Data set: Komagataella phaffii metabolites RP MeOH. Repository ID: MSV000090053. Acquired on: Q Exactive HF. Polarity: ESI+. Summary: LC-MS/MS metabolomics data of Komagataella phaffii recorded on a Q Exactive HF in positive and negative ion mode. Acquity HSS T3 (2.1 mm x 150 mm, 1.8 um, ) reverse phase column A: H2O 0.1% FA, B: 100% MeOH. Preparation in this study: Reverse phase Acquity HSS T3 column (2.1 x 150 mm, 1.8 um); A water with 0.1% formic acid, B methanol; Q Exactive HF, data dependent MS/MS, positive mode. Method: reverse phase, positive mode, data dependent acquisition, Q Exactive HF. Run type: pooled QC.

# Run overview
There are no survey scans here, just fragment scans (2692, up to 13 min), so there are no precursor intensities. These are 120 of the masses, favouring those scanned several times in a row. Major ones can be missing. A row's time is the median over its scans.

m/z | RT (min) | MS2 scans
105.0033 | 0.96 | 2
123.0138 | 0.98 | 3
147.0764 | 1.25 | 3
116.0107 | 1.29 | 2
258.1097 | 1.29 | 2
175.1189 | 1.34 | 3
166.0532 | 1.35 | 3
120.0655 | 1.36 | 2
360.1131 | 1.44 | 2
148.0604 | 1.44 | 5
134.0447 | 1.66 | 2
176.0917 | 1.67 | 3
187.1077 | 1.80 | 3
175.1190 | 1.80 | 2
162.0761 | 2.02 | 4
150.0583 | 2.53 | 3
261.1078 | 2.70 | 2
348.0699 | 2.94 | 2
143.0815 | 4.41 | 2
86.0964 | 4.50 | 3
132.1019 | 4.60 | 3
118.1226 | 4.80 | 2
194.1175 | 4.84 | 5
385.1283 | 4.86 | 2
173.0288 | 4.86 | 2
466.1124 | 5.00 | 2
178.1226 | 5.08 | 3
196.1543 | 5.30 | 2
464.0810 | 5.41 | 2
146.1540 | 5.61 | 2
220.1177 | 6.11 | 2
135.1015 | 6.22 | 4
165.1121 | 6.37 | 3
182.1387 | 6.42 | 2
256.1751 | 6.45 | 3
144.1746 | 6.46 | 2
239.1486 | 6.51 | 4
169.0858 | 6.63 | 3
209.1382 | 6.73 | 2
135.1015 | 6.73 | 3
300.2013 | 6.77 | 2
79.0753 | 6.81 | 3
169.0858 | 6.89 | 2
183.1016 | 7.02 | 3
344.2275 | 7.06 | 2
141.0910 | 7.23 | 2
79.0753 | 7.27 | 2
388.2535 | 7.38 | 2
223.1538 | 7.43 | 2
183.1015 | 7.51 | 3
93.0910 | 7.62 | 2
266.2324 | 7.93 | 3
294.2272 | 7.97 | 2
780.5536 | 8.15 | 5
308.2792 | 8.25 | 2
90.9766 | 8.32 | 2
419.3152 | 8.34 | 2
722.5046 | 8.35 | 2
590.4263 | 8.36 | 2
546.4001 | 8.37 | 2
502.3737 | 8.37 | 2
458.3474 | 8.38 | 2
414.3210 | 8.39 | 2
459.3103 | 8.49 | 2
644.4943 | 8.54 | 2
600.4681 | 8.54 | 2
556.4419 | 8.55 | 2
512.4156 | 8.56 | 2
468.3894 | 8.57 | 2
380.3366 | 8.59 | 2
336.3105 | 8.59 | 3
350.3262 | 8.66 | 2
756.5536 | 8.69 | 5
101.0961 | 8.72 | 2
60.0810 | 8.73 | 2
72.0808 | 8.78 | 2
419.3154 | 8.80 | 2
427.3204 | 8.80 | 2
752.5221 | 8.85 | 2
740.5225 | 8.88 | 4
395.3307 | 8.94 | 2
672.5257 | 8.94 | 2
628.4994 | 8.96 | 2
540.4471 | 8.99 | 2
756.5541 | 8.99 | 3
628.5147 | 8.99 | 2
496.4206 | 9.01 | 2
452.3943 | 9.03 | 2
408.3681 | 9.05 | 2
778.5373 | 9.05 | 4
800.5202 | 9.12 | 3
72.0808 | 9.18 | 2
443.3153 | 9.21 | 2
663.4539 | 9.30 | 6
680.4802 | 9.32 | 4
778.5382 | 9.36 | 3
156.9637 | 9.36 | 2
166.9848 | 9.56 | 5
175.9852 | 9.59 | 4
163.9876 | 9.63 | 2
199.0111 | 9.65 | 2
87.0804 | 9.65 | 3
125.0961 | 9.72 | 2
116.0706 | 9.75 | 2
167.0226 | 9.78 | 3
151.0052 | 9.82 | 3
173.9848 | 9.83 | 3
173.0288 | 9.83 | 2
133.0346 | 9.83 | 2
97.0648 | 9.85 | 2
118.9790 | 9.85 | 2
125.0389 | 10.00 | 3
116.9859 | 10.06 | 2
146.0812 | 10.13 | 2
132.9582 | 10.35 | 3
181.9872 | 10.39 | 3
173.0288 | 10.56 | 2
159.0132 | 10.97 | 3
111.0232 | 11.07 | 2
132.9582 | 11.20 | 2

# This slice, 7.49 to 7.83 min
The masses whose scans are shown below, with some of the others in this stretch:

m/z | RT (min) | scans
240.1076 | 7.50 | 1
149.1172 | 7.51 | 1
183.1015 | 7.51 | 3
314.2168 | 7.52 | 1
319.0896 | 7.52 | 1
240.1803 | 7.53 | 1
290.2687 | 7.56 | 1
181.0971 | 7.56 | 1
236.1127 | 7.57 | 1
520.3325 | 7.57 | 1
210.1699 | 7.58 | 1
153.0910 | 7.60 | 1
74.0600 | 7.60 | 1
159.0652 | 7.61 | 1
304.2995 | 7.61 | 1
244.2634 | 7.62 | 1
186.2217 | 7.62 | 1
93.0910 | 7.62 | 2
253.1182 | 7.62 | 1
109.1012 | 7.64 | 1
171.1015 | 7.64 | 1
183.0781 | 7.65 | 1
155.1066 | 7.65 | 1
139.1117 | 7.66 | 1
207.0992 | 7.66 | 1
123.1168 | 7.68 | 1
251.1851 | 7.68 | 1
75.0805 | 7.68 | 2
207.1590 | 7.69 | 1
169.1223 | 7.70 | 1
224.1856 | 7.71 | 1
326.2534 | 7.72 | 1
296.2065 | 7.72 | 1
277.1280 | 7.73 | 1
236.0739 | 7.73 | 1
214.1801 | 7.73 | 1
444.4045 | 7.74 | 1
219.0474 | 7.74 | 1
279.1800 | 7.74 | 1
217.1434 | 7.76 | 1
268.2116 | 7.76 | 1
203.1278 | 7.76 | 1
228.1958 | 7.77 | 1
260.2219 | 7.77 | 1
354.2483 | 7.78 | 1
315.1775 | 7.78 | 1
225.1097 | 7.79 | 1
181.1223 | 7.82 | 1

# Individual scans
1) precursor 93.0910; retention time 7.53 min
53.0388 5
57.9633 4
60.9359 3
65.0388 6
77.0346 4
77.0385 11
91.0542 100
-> Unassigned.

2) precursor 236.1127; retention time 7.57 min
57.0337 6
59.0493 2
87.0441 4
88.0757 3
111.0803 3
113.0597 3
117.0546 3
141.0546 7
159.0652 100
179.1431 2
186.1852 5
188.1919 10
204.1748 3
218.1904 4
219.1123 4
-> [M+NH4]+ of C9H14O6, probably triacetin, CC(=O)OCC(COC(C)=O)OC(C)=O. Confidence 0.84.
Structure candidates for C9H14O6 [M+NH4]+, most likely first:
- triacetin, CC(=O)OCC(COC(C)=O)OC(C)=O: 84%
- other: 16%
Annotated peaks:
- 57.0337: C3H5O+ (C6H13NO5 lost)
- 87.0441: C4H7O2+ (C5H11NO4 lost)
- 141.0546: C7H9O3+
- 159.0652: C7H11O4+ (C2H7NO2 lost)

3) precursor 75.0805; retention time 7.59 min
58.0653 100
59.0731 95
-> Best ion formula, uncertain: C4H11O+. Some main peaks are unassigned, so the spectrum may be mixed.

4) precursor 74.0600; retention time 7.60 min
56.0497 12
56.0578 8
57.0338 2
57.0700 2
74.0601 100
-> Ion formula C3H8NO+; adduct and structure open. Possibly formed in the source. Confidence 1.00.
Annotated peaks:
- 56.0497: C3H6N+ (H2O lost)
- 57.0338: C3H5O+ (NH3 lost)
- 74.0601: precursor

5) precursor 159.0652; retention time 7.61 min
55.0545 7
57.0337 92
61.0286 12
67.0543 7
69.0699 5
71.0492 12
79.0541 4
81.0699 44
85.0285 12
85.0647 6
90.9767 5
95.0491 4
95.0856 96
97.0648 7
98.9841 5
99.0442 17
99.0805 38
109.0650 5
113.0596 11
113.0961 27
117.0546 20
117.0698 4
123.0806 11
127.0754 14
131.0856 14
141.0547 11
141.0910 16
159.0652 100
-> Ion formula C7H11O4+; adduct and structure open. Possibly formed in the source. Confidence 0.99.
Annotated peaks:
- 55.0545: C4H7+ (C3H4O4 lost)
- 57.0337: C3H5O+ (C4H6O3 lost)
- 61.0286: C2H5O2+ (C5H6O2 lost)
- 67.0543: C5H7+ (C2H4O4 lost)
- 69.0699: C5H9+ (C2H2O4 lost)
- 71.0492: C4H7O+ (C3H4O3 lost)
- 79.0541: C6H7+ (CH4O4 lost)
- 81.0699: C6H9+ (CH2O4 lost)
- 85.0285: C4H5O2+ (C3H6O2 lost)
- 85.0647: C5H9O+ (C2H2O3 lost)
- 95.0491: C6H7O+ (CH2O2 + H2O lost)
- 97.0648: C6H9O+ (CH2O3 lost)
- 99.0442: C5H7O2+ (C2H4O2 lost)
- 113.0596: C6H9O2+ (CH2O2 lost)
- 117.0546: C5H9O3+ (C2H2O lost)
- 141.0547: C7H9O3+ (H2O lost)
- 159.0652: precursor

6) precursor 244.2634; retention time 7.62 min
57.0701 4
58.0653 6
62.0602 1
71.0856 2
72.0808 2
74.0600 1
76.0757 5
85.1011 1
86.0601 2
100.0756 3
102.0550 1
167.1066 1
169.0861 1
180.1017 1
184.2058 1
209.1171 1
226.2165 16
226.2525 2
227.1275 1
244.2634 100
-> C15H34NO+; most likely C15H33NO as [M+H]+. No structure assigned.

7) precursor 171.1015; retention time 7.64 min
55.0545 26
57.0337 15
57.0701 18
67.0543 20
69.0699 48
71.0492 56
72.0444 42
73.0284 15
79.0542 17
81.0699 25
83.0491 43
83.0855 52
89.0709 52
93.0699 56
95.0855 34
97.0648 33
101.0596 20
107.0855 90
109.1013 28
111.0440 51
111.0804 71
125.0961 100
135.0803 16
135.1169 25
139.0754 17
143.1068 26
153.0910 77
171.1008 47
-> C9H15O3+; most likely C9H14O3 as [M+H]+. No structure assigned. Confidence 0.86.
Annotated peaks:
- 55.0545: C4H7+ (C5H8O3 lost)
- 57.0337: C3H5O+ (C6H10O2 lost)
- 57.0701: C4H9+ (C5H6O3 lost)
- 67.0543: C5H7+ (C4H8O3 lost)
- 69.0699: C5H9+ (C4H6O3 lost)
- 71.0492: C4H7O+ (C5H8O2 lost)
- 73.0284: C3H5O2+ (C6H10O lost)
- 79.0542: C6H7+ (C3H8O3 lost)
- 81.0699: C6H9+ (C3H6O3 lost)
- 83.0491: C5H7O+ (C4H8O2 lost)
- 83.0855: C6H11+ (C3H4O3 lost)
- 93.0699: C7H9+ (C2H6O3 lost)
- 95.0855: C7H11+ (C2H4O3 lost)
- 97.0648: C6H9O+ (C3H6O2 lost)
- 101.0596: C5H9O2+ (C4H6O lost)
- 107.0855: C8H11+ (CH2O2 + H2O lost)
- 109.1013: C8H13+ (CH2O3 lost)
- 111.0440: C6H7O2+ (C3H8O lost)
- 111.0804: C7H11O+ (C2H4O2 lost)
- 125.0961: C8H13O+ (CH2O2 lost)
- 135.0803: C9H11O+ (2 H2O lost)
- 139.0754: C8H11O2+ (CH4O lost)
- 143.1068: C8H15O2+ (CO lost)
- 153.0910: C9H13O2+ (H2O lost)
- 171.1008: precursor

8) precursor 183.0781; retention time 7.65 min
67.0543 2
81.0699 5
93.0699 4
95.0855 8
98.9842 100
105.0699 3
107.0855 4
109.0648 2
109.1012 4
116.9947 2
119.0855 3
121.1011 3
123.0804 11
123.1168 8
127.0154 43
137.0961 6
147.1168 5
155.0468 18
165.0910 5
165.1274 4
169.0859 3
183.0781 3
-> Tentatively Triethyl phosphate, CCOP(=O)(OCC)OCC (C6H15O4P, [M+H]+). The call may need more than this one scan. Confidence 0.66.
Structure candidates for C6H15O4P [M+H]+, most likely first:
- Triethyl phosphate, CCOP(=O)(OCC)OCC: 66%
- other: 34%
Annotated peaks:
- 81.0699: C6H9+
- 98.9842: H4O4P+ (C6H12 lost)
- 127.0154: C2H8O4P+ (C4H8 lost)
- 155.0468: C4H12O4P+ (C2H4 lost)
- 183.0781: precursor

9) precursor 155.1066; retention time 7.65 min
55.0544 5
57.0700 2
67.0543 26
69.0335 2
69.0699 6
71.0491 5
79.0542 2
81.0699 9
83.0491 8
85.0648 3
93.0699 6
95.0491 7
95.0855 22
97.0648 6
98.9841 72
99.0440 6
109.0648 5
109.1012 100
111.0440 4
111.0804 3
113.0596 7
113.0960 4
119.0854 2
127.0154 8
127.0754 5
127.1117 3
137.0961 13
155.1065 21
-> C9H15O2+; most likely C9H14O2 as [M+H]+. No structure assigned. Confidence 0.89.
Annotated peaks:
- 55.0544: C4H7+ (C5H8O2 lost)
- 67.0543: C5H7+ (C4H8O2 lost)
- 69.0699: C5H9+ (C4H6O2 lost)
- 71.0491: C4H7O+ (C5H8O lost)
- 81.0699: C6H9+ (C3H6O2 lost)
- 83.0491: C5H7O+ (C4H8O lost)
- 93.0699: C7H9+ (C2H6O2 lost)
- 95.0491: C6H7O+ (C3H8O lost)
- 95.0855: C7H11+ (C2H4O2 lost)
- 97.0648: C6H9O+ (C3H6O lost)
- 99.0440: C5H7O2+ (C4H8 lost)
- 109.0648: C7H9O+ (C2H6O lost)
- 109.1012: C8H13+ (CH2O2 lost)
- 111.0440: C6H7O2+ (C3H8 lost)
- 113.0596: C6H9O2+ (C3H6 lost)
- 113.0960: C7H13O+ (C2H2O lost)
- 127.0754: C7H11O2+ (C2H4 lost)
- 137.0961: C9H13O+ (H2O lost)
- 155.1065: precursor

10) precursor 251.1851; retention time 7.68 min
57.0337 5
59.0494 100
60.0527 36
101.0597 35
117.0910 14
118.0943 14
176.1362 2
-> Tentatively Tetrapropylene glycol, CC(O)COC(C)COC(C)COC(C)CO (C12H26O5, [M+H]+). Confidence 0.67. Likely class: Organooxygen compounds.
Structure candidates for C12H26O5 [M+H]+, most likely first:
- Tetrapropylene glycol, CC(O)COC(C)COC(C)COC(C)CO: 67%
- CC(O)COC(C)COCC(C)OCC(C)O: 5%
- other: 28%
Annotated peaks:
- 57.0337: C3H5O+
- 59.0494: C3H7O+ (C9H20O4 lost)
- 101.0597: C5H9O2+
- 117.0910: C6H13O2+ (C6H14O3 lost)

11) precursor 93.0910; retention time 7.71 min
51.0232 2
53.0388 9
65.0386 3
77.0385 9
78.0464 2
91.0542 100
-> No annotation.

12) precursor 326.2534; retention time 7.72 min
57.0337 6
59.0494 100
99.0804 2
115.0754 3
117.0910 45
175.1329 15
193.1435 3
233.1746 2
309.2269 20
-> [M+NH4]+ of C15H32O6, probably PPG (5), CC(O)COC(C)COC(C)COC(C)COC(C)CO. Confidence 0.71.
Structure candidates for C15H32O6 [M+NH4]+, most likely first:
- PPG (5), CC(O)COC(C)COC(C)COC(C)COC(C)CO: 71%
- OCCCOCCCOCCCOCCCOCCCO: 9%
- CC(O)COCC(C)OC(C)COCC(C)OC(C)CO: 3%
- other: 17%
Annotated peaks:
- 57.0337: C3H5O+
- 59.0494: C3H7O+
- 117.0910: C6H13O2+
- 175.1329: C9H19O3+
- 309.2269: C15H33O6+ (NH3 lost)

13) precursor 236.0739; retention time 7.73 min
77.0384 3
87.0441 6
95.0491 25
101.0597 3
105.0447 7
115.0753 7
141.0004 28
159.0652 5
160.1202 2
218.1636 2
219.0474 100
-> [M+NH4]+ of C12H10O2S: Diphenylsulfone, O=S(=O)(c1ccccc1)c1ccccc1, or an isomer much like it. Confidence 0.93. Likely class: Benzene and substituted derivatives.
Structure candidates for C12H10O2S [M+NH4]+, most likely first:
- Diphenylsulfone, O=S(=O)(c1ccccc1)c1ccccc1: 46%
- other: 54%
Annotated peaks:
- 87.0441: C4H7O2+ (C8H7NS lost)
- 95.0491: C6H7O+ (C6H7NOS lost)
- 115.0753: C6H11O2+ (C6H3NS lost)
- 141.0004: C6H5O2S+ (C6H9N lost)
- 219.0474: C12H11O2S+ (NH3 lost)

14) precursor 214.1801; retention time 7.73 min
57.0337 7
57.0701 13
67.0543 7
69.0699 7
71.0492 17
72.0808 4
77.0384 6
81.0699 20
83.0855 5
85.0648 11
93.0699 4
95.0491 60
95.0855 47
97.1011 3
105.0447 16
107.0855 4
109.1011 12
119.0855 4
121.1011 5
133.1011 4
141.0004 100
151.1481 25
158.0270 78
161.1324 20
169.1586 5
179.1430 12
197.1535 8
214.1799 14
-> Ion formula C12H24NO2+; adduct and structure open. Confidence 0.91.
Annotated peaks:
- 57.0337: C3H5O+ (C9H19NO lost)
- 57.0701: C4H9+ (C8H15NO2 lost)
- 67.0543: C5H7+ (C7H17NO2 lost)
- 69.0699: C5H9+ (C7H15NO2 lost)
- 71.0492: C4H7O+ (C8H17NO lost)
- 77.0384: C6H5+
- 81.0699: C6H9+ (C6H15NO2 lost)
- 83.0855: C6H11+ (C6H13NO2 lost)
- 85.0648: C5H9O+ (C7H15NO lost)
- 95.0491: C6H7O+
- 95.0855: C7H11+ (C5H13NO2 lost)
- 109.1011: C8H13+ (C4H11NO2 lost)
- 119.0855: C9H11+
- 121.1011: C9H13+
- 151.1481: C11H19+ (CH5NO2 lost)
- 161.1324: C12H17+ (2 H2O + NH3 lost)
- 169.1586: C11H21O+ (CH3NO lost)
- 179.1430: C12H19O+ (H2O + NH3 lost)
- 197.1535: C12H21O2+ (NH3 lost)
- 214.1799: precursor

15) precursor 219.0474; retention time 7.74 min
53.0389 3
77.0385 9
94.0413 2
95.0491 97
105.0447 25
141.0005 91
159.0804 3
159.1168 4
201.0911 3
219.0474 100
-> Elutes with scan 13, and together they fit one molecule, C12H10O2S, as [M+NH4]+ there and [M+H]+ here. Tentatively Diphenylsulfone, O=S(=O)(c1ccccc1)c1ccccc1 (C12H10O2S, [M+H]+). Confidence 0.66. Likely class: Benzene and substituted derivatives.
Structure candidates for C12H10O2S [M+H]+, most likely first:
- Diphenylsulfone, O=S(=O)(c1ccccc1)c1ccccc1: 66%
- other: 34%
Annotated peaks:
- 77.0385: C6H5+ (C6H6O2S lost)
- 95.0491: C6H7O+ (C6H4OS lost)
- 141.0005: C6H5O2S+ (C6H6 lost)
- 219.0474: precursor

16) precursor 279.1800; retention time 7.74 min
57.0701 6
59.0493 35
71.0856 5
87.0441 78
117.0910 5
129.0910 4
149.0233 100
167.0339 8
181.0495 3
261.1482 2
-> C13H27O6+; most likely C13H26O6 as [M+H]+. No structure assigned. Confidence 0.80.
Structure candidates for C13H26O6 [M+H]+, most likely first:
- CC(O)COC(C)COC(C)COC(C)COC=O (in silico): 11%
- CC(COC(C)COC(C)COC(C)CO)OC=O (in silico): 3%
- other: 86%
Annotated peaks:
- 57.0701: C4H9+
- 59.0493: C3H7O+
- 71.0856: C5H11+
- 87.0441: C4H7O2+ (C9H20O4 lost)
- 117.0910: C6H13O2+ (C7H14O4 lost)
- 129.0910: C7H13O2+ (C6H14O4 lost)

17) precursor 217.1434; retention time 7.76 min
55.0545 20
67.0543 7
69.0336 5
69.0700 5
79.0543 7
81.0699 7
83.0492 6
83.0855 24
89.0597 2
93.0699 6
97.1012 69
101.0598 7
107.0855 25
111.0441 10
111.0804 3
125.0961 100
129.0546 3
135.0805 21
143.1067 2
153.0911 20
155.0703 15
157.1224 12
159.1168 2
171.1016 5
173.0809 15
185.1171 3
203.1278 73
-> [M+H]+ of C11H20O4, probably Dimethyl azelate, COC(=O)CCCCCCCC(=O)OC. Confidence 0.70. Likely class: Fatty Acyls.
Structure candidates for C11H20O4 [M+H]+, most likely first:
- Dimethyl azelate, COC(=O)CCCCCCCC(=O)OC: 70%
- 10-Methoxy-10-oxodecanoic acid, COC(=O)CCCCCCCCC(=O)O: 4%
- other: 26%
Annotated peaks:
- 55.0545: C4H7+ (C7H14O4 lost)
- 67.0543: C5H7+ (C6H14O4 lost)
- 69.0336: C4H5O+ (C7H16O3 lost)
- 69.0700: C5H9+ (C6H12O4 lost)
- 79.0543: C6H7+
- 81.0699: C6H9+ (C5H12O4 lost)
- 83.0492: C5H7O+ (C6H14O3 lost)
- 83.0855: C6H11+ (C5H10O4 lost)
- 93.0699: C7H9+
- 97.1012: C7H13+ (C4H8O4 lost)
- 101.0598: C5H9O2+ from *CCCC(=O)OC
- 107.0855: C8H11+
- 111.0441: C6H7O2+
- 125.0961: C8H13O+ (C3H8O3 lost)
- 135.0805: C9H11O+
- 153.0911: C9H13O2+
- 155.0703: C8H11O3+
- 157.1224: C9H17O2+ from *CCCCCCCC(=O)OC
- 171.1016: C9H15O3+ (C2H6O lost)
- 173.0809: C8H13O4+ (C3H8 lost)
- 203.1278: C10H19O4+ (CH2 lost)

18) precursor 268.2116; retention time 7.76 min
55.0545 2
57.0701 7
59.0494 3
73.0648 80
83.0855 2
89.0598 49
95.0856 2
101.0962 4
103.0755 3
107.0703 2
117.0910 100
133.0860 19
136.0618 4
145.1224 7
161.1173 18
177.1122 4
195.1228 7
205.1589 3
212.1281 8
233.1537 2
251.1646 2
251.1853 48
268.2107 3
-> Appears at about the same time as scan 10, and the two masses fit one molecule, C12H26O5, as [M+H]+ there and [M+NH4]+ here. The ion is then C12H30NO5+.
Structure candidates for C12H26O5 [M+NH4]+, most likely first:
- Tetraethyleneglycol monobutyl ether, CCCCOCCOCCOCCOCCO: 10%
- 3,6,9,12,15-Pentaoxaheptadecane, CCOCCOCCOCCOCCOCC: 5%
- other: 85%
Annotated peaks:
- 57.0701: C4H9+
- 73.0648: C4H9O+
- 89.0598: C4H9O2+
- 101.0962: C6H13O+
- 117.0910: C6H13O2+
- 133.0860: C6H13O3+
- 145.1224: C8H17O2+
- 195.1228: C8H19O5+ (C4H11N lost)
- 251.1853: C12H27O5+ (NH3 lost)
- 268.2107: precursor

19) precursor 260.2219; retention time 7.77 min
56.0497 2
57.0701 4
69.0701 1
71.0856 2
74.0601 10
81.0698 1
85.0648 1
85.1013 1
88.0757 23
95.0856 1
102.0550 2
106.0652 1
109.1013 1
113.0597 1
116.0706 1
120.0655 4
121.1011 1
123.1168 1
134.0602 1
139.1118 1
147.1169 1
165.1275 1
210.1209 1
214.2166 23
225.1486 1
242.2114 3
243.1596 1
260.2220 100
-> C14H30NO3+; most likely C14H29NO3 as [M+H]+. No structure assigned. Confidence 0.98.
Structure candidates for C14H29NO3 [M+H]+, most likely first:
- CCCCCCCCCCN(CCO)CC(=O)O (in silico): 7%
- CCCCCCCCCCNC(C(=O)O)C(C)O: 4%
- other: 89%
Annotated peaks:
- 56.0497: C3H6N+
- 57.0701: C4H9+
- 71.0856: C5H11+ (C9H19NO3 lost)
- 74.0601: C3H8NO+ (C11H22O2 lost)
- 85.1013: C6H13+ (C8H17NO3 lost)
- 88.0757: C4H10NO+ (C10H20O2 lost)
- 95.0856: C7H11+
- 102.0550: C4H8NO2+ (C10H22O lost)
- 120.0655: C4H10NO3+ (C10H20 lost)
- 121.1011: C9H13+
- 214.2166: C13H28NO+ (CH2O2 lost)
- 242.2114: C14H28NO2+ (H2O lost)
- 260.2220: precursor

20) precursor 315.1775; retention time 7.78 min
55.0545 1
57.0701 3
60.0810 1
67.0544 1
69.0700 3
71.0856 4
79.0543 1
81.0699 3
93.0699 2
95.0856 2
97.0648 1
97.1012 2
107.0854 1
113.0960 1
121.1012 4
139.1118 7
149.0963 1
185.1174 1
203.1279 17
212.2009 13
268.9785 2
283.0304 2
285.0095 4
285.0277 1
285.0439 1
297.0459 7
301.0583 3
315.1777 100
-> Low-mass fragments fit 149.0963 C10H13O+, 139.1118 C9H15O+, 121.1012 C9H13+, 107.0854 C8H11+, 97.1012 C7H13+, 97.0648 C6H9O+, 95.0856 C7H11+, 93.0699 C7H9+, 81.0699 C6H9+, 79.0543 C6H7+, 71.0856 C5H11+, 69.0700 C5H9+, 67.0544 C5H7+, 60.0810 C3H10N+, 57.0701 C4H9+, 55.0545 C4H7+.

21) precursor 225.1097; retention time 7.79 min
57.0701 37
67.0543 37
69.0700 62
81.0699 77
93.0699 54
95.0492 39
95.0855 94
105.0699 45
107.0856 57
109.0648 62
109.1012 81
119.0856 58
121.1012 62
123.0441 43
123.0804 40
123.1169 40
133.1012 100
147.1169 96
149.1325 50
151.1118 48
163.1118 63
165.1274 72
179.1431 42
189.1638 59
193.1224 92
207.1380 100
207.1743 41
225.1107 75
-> Ion formula C10H18NaO4+; adduct and structure open. Another ion of the same compound would help confirm this. Confidence 0.98.
Annotated peaks:
- 57.0701: C4H9+ (C6H9NaO4 lost)
- 67.0543: C5H7+ (C5H11NaO4 lost)
- 69.0700: C5H9+ (C5H9NaO4 lost)
- 81.0699: C6H9+ (C4H9NaO4 lost)
- 93.0699: C7H9+
- 95.0492: C6H7O+
- 95.0855: C7H11+ (C3H7NaO4 lost)
- 105.0699: C8H9+
- 107.0856: C8H11+
- 109.0648: C7H9O+
- 109.1012: C8H13+ (C2H5NaO4 lost)
- 119.0856: C9H11+
- 121.1012: C9H13+
- 123.0441: C7H7O2+
- 123.0804: C8H11O+
- 123.1169: C9H15+ (CH3NaO4 lost)
- 133.1012: C10H13+
- 151.1118: C10H15O+
- 225.1107: precursor

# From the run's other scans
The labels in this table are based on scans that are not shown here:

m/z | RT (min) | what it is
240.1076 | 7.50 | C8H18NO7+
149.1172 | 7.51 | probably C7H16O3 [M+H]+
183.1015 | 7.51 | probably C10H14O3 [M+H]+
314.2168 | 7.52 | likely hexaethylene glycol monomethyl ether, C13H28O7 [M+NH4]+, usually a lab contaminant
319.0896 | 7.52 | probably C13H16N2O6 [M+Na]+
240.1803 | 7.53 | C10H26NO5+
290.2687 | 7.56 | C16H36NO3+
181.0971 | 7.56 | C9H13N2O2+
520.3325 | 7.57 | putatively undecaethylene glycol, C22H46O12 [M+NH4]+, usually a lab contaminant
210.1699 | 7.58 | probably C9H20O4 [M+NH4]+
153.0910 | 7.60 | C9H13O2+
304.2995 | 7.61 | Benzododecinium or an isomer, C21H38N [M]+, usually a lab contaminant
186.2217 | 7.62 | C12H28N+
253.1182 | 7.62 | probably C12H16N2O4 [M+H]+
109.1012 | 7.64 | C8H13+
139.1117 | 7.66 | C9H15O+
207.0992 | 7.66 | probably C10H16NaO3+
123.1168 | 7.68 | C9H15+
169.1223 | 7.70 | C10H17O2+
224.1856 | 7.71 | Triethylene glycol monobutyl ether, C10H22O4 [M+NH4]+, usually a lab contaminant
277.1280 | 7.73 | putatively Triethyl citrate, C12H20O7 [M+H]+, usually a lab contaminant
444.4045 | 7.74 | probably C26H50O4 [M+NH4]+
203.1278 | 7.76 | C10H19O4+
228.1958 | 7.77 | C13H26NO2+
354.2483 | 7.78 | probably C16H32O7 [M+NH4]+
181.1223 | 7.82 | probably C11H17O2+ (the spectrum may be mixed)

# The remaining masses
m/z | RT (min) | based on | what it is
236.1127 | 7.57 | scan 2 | likely triacetin, C9H14O6 [M+NH4]+
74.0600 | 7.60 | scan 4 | C3H8NO+
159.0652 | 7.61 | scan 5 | C7H11O4+
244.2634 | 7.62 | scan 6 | probably C15H33NO [M+H]+
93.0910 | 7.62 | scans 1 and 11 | unknown
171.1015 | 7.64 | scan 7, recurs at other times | probably C9H14O3 [M+H]+ (perhaps background, or a peak's tail)
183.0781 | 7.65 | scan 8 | tentatively Triethyl phosphate, C6H15O4P [M+H]+, usually a lab contaminant
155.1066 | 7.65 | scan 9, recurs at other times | probably C9H14O2 [M+H]+ (perhaps background, or a peak's tail)
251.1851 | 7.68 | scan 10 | tentatively Tetrapropylene glycol, C12H26O5 [M+H]+, usually a lab contaminant
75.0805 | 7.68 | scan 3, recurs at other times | tentatively C4H11O+ (the spectrum may be mixed) (perhaps background, or a peak's tail)
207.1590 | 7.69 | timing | probably [M+H]+ of the molecule that gives 224.1856 (Triethylene glycol monobutyl ether), usually a lab contaminant
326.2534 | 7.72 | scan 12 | likely PPG (5), C15H32O6 [M+NH4]+, usually a lab contaminant
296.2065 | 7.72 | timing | probably [M+NH4]+ of the molecule that gives 279.1800 (C13H26O6)
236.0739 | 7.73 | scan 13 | Diphenylsulfone or an isomer, C12H10O2S [M+NH4]+, usually a lab contaminant
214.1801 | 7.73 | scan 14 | C12H24NO2+
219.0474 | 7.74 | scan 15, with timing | probably [M+H]+ of the molecule that gives 236.0739 (Diphenylsulfone or an isomer), usually a lab contaminant
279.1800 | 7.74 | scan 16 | probably C13H26O6 [M+H]+
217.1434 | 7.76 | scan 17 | likely Dimethyl azelate, C11H20O4 [M+H]+
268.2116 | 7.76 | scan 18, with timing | probably [M+NH4]+ of the molecule that gives 251.1851 (tentatively Tetrapropylene glycol), usually a lab contaminant
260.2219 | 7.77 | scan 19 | probably C14H29NO3 [M+H]+
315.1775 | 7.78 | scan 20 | unknown
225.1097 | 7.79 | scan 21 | probably C10H18NaO4+

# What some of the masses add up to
- At 7.68 min, 2 masses probably come from one molecule, tentatively Tetrapropylene glycol (C12H26O5), usually a lab contaminant: 251.1851 [M+H]+ and 268.2116 [M+NH4]+.
- At 7.71 min, 2 masses probably come from one molecule, Triethylene glycol monobutyl ether (C10H22O4), usually a lab contaminant: 224.1856 [M+NH4]+ and 207.1590 [M+H]+.
- At 7.73 min, 2 masses probably come from one molecule, Diphenylsulfone or an isomer (C12H10O2S), usually a lab contaminant: 236.0739 [M+NH4]+ and 219.0474 [M+H]+.
- At 7.74 min, 2 masses probably come from one molecule, C13H26O6: 279.1800 [M+H]+ and 296.2065 [M+NH4]+.